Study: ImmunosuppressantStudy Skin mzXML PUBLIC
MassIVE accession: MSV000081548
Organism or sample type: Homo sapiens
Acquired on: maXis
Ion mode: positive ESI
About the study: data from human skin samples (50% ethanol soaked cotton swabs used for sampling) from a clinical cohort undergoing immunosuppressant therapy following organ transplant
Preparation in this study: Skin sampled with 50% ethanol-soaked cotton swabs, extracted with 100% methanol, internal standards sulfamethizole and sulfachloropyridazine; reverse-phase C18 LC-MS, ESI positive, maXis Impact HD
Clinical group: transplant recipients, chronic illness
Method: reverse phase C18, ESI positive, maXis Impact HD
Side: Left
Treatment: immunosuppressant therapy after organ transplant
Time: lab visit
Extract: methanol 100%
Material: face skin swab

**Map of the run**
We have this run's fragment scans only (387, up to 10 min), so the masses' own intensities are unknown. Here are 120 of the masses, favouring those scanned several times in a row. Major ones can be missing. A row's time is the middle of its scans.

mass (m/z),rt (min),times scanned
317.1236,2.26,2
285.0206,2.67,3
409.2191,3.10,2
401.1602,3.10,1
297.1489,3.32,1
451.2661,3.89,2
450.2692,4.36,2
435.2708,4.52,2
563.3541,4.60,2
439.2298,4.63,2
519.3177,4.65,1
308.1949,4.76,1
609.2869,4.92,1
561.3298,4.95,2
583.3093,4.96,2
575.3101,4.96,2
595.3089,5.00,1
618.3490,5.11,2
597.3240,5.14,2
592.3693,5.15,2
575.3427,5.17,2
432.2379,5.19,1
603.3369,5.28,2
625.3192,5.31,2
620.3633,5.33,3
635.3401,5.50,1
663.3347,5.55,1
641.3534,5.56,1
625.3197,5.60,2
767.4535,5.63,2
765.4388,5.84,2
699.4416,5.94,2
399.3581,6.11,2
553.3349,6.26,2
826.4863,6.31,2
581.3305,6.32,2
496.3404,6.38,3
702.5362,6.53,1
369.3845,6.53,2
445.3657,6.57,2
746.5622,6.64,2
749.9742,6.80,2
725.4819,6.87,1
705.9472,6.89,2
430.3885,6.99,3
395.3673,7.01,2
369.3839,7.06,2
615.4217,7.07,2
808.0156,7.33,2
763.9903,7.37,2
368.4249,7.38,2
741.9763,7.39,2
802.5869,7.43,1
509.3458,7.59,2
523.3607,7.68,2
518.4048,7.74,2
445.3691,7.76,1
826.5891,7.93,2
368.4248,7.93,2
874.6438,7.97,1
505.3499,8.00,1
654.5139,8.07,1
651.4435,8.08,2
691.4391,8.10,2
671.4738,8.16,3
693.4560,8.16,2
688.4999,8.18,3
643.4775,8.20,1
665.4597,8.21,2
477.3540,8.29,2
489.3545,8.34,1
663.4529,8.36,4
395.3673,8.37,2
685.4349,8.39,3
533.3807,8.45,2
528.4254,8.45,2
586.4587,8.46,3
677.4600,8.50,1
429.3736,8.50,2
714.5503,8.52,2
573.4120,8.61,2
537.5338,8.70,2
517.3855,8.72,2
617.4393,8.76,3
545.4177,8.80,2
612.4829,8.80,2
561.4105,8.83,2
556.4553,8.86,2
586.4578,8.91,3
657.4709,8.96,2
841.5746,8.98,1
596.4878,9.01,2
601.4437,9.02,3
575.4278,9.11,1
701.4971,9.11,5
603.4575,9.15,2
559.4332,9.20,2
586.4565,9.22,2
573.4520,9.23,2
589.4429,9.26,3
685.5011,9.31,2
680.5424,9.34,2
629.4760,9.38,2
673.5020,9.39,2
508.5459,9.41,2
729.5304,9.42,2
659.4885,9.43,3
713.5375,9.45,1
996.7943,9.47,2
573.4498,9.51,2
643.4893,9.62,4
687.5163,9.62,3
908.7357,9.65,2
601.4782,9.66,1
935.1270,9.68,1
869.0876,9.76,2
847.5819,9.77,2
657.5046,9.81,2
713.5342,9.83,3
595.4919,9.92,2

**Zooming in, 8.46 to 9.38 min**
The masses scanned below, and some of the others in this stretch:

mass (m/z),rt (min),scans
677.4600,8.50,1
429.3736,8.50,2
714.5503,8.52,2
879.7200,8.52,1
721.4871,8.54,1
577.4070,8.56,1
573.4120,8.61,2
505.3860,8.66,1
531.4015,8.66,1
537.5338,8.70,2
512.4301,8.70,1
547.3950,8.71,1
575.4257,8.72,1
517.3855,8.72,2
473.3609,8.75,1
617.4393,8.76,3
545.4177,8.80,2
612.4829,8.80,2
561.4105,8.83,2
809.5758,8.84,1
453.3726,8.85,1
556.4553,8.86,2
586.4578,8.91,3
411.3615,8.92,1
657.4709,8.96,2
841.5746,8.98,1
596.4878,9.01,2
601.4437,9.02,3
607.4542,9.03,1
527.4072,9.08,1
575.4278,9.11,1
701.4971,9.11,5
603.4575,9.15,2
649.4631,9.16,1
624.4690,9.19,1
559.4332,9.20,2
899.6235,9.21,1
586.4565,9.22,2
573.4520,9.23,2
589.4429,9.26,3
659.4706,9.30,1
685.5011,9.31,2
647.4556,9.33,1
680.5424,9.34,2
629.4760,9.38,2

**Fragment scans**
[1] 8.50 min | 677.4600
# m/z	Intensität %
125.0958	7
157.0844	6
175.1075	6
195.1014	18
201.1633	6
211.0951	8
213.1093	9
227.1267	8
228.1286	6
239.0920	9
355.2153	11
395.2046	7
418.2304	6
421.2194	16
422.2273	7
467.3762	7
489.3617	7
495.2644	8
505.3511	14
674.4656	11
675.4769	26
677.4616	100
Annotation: No annotation.

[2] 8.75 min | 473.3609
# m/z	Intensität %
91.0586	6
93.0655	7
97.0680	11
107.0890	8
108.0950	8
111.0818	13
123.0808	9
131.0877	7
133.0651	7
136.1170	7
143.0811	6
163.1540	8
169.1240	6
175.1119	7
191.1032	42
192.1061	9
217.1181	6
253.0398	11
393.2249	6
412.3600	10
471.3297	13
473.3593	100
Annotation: By mass alone: 143.0811 C6H11N2O2+, 123.0808 C8H11O+.

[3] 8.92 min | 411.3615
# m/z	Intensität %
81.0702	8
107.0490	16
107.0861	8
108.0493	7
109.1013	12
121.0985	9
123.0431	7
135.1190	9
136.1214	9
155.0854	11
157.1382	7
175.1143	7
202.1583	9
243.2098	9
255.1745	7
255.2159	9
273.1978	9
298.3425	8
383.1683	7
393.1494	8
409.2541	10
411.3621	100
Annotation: Tentative composition C29H47O+.

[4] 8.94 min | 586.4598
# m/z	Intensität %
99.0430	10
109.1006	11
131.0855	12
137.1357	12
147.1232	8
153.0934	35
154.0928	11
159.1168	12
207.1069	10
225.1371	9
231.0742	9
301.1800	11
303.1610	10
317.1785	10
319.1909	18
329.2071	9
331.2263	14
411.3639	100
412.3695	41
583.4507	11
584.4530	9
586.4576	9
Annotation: Tentative composition C40H60NO2+. This scan alone may not settle the call. (p = 0.63).
Fragment ions: 109.1006 = C8H13+; 131.0855 = C10H11+; 159.1168 = C12H15+; 411.3639 = C29H47O+

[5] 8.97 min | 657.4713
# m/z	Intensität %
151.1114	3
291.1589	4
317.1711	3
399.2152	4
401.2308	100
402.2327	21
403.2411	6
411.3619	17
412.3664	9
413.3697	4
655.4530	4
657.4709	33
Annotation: Likely formula C38H66O7 ([M+Na]+, ion C38H66NaO7+). This scan alone may not settle the call. (p = 0.81).
Fragment ions: 401.2308 = C22H34NaO5+; 657.4709 = C38H66NaO7+ (precursor)

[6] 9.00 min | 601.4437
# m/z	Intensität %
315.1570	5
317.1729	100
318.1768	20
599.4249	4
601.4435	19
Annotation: Tentative composition C37H61O6+. This scan alone may not settle the call. (p = 0.78).
Fragment ions: 317.1729 = C19H25O4+; 601.4435 = C37H61O6+ (precursor)

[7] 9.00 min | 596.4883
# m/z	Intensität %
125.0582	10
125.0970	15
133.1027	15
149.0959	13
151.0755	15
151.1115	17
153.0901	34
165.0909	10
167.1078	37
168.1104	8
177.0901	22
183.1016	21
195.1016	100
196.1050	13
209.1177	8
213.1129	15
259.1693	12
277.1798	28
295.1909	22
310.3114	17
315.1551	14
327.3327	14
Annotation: Likely formula C35H62O6 ([M+NH4]+, ion C35H66NO6+). (p = 0.90).
Fragment ions: 125.0970 = C8H13O+; 149.0959 = C10H13O+; 151.0755 = C9H11O2+; 151.1115 = C10H15O+; 153.0901 = C9H13O2+; 165.0909 = C10H13O2+; 167.1078 = C10H15O2+; 177.0901 = C11H13O2+; 183.1016 = C10H15O3+; 195.1016 = C11H15O3+; 209.1177 = C12H17O3+; 213.1129 = C11H17O4+; 259.1693 = C17H23O2+; 277.1798 = C17H25O3+; 295.1909 = C17H27O4+; 310.3114 = C20H40NO+

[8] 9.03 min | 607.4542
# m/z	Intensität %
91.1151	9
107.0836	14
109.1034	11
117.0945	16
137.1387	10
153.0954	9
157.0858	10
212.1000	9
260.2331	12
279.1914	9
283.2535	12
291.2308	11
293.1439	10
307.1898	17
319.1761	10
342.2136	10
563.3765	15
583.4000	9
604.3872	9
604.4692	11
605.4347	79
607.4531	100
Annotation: Unassigned.

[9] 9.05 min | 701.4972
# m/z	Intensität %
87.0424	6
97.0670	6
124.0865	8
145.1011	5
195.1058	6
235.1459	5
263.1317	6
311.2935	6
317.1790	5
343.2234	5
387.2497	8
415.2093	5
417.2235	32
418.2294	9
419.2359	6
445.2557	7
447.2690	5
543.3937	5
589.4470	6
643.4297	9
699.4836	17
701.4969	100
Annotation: By mass alone: 145.1011 C11H13+, 124.0865 C6H10N3+.

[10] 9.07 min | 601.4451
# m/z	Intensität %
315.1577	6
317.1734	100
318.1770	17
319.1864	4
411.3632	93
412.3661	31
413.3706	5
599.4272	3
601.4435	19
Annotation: Appears at about the same time as scan 7, and the two masses fit one molecule, C35H62O6, as [M+NH4]+ there and [M+Na]+ here. From this scan alone: Tentative composition C37H61O6+. This scan alone may not settle the call. (p = 0.75).
Fragment ions: 315.1577 = C19H23O4+; 317.1734 = C19H25O4+; 411.3632 = C29H47O+; 601.4435 = C37H61O6+ (precursor)

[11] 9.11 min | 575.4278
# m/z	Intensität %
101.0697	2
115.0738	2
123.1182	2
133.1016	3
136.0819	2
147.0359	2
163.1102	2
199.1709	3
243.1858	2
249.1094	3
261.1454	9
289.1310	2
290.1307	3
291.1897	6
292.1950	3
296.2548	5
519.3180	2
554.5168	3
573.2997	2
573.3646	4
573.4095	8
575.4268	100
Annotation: By mass alone: 133.1016 C10H13+.

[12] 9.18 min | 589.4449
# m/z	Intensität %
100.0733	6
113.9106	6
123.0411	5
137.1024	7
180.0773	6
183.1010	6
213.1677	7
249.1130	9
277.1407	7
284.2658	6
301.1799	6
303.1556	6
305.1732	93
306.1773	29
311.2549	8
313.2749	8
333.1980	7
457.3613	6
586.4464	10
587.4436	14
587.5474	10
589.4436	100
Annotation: Tentative composition C36H61O6+. This scan alone may not settle the call. (p = 0.70).
Fragment ions: 183.1010 = C10H15O3+; 249.1130 = C14H17O4+; 301.1799 = C19H25O3+; 305.1732 = C18H25O4+; 313.2749 = C19H37O3+; 589.4436 = C36H61O6+ (precursor)

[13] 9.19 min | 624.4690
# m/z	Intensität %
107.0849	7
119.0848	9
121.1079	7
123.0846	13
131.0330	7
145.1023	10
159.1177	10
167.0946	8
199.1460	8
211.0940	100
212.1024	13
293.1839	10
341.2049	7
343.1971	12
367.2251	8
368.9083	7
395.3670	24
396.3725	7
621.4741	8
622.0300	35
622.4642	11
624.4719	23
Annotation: By mass alone: 159.1177 C12H15+, 119.0848 C9H11+, 107.0849 C8H11+.

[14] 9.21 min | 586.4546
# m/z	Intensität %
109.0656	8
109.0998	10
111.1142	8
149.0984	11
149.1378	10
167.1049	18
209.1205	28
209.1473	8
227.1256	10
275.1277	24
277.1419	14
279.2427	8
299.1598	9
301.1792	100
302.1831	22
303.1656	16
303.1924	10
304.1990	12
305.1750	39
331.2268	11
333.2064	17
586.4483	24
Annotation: By mass alone: 109.0656 C7H9O+.

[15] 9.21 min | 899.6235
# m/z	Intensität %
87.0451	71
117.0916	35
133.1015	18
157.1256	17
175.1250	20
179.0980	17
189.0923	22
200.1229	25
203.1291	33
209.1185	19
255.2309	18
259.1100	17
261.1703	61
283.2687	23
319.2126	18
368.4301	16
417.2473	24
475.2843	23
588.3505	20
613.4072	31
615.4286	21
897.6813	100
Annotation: By mass alone: 133.1015 C10H13+, 117.0916 C6H13O2+, 87.0451 C4H7O2+.

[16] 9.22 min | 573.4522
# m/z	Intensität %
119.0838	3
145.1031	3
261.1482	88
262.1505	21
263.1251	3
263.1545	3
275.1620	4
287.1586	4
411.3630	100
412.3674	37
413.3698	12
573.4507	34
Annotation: Tentative composition C36H61O5+. This scan alone may not settle the call. (p = 0.76).
Fragment ions: 261.1482 = C16H21O3+; 411.3630 = C29H47O+; 573.4507 = C36H61O5+ (precursor)

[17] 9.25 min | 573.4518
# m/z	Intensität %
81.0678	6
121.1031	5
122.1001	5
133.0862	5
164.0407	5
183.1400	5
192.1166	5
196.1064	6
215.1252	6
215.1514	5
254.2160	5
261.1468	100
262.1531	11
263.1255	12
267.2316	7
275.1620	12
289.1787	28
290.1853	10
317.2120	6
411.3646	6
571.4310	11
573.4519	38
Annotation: Tentative composition C36H61O5+. This scan alone may not settle the call.

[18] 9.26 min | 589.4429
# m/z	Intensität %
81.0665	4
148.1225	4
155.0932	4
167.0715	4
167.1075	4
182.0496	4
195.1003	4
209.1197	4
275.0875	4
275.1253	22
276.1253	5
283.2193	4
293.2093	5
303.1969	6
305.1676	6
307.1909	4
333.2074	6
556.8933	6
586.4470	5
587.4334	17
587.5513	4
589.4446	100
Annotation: Tentative composition C36H61O6+. This scan alone may not settle the call.

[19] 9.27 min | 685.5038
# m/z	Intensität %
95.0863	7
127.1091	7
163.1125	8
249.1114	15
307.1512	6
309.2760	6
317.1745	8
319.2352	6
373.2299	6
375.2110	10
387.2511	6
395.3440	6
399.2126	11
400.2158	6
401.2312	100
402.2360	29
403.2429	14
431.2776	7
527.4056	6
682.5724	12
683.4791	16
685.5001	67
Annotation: By mass alone: 163.1125 C11H15O+, 95.0863 C7H11+.

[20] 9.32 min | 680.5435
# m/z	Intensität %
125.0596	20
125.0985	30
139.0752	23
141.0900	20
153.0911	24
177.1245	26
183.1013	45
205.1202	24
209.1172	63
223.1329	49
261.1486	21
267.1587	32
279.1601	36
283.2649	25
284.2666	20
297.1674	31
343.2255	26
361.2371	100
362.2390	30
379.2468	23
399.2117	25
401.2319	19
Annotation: No annotation.

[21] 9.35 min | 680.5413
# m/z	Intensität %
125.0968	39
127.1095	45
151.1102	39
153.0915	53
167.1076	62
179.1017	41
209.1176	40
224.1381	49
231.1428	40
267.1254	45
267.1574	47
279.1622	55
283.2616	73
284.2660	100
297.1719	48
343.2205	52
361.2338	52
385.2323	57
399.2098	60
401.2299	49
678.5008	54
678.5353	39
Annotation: By mass alone: 167.1076 C10H15O2+, 125.0968 C8H13O+.

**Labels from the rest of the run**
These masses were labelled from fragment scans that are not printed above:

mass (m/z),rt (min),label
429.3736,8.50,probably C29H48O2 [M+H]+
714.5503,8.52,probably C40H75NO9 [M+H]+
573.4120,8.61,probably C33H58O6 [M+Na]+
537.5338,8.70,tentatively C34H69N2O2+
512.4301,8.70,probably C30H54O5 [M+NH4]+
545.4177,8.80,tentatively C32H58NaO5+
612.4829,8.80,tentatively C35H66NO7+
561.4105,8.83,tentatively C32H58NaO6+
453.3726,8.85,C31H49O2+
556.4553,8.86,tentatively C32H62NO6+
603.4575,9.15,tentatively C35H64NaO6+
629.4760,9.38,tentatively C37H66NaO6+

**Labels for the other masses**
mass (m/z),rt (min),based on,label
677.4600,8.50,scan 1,unlabelled
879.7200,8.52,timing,probably [2M+Na]+ of the molecule that gives 429.3736 (C29H48O2)
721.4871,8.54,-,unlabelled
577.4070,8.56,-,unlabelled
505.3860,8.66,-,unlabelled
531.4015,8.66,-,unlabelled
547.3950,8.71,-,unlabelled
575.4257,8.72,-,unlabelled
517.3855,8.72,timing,probably [M+Na]+ of the molecule that gives 512.4301 (C30H54O5)
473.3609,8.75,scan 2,unlabelled
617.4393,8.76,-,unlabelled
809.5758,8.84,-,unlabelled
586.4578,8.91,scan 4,tentatively C40H60NO2+
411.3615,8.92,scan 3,tentatively C29H47O+
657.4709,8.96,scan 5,probably C38H66O7 [M+Na]+
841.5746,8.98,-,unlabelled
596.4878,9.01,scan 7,probably C35H62O6 [M+NH4]+
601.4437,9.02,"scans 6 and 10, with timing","tentatively C37H61O6+, though it may just be [M+Na]+ of the molecule that gives 596.4878 (C35H62O6)"
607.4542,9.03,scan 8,unlabelled
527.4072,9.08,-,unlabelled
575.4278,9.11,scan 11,unlabelled
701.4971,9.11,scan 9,unlabelled
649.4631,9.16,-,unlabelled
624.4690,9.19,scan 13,unlabelled
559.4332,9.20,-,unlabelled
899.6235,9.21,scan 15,unlabelled
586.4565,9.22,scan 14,unlabelled
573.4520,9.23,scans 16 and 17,tentatively C36H61O5+
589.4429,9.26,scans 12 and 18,tentatively C36H61O6+
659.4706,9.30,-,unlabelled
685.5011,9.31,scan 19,unlabelled
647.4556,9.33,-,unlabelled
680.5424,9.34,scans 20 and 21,unlabelled

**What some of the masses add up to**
- At 8.50 min, 2 masses probably come from one molecule, C29H48O2: 429.3736 [M+H]+ and 879.7200 [2M+Na]+.
- At 8.70 min, 2 masses probably come from one molecule, C30H54O5: 512.4301 [M+NH4]+ and 517.3855 [M+Na]+.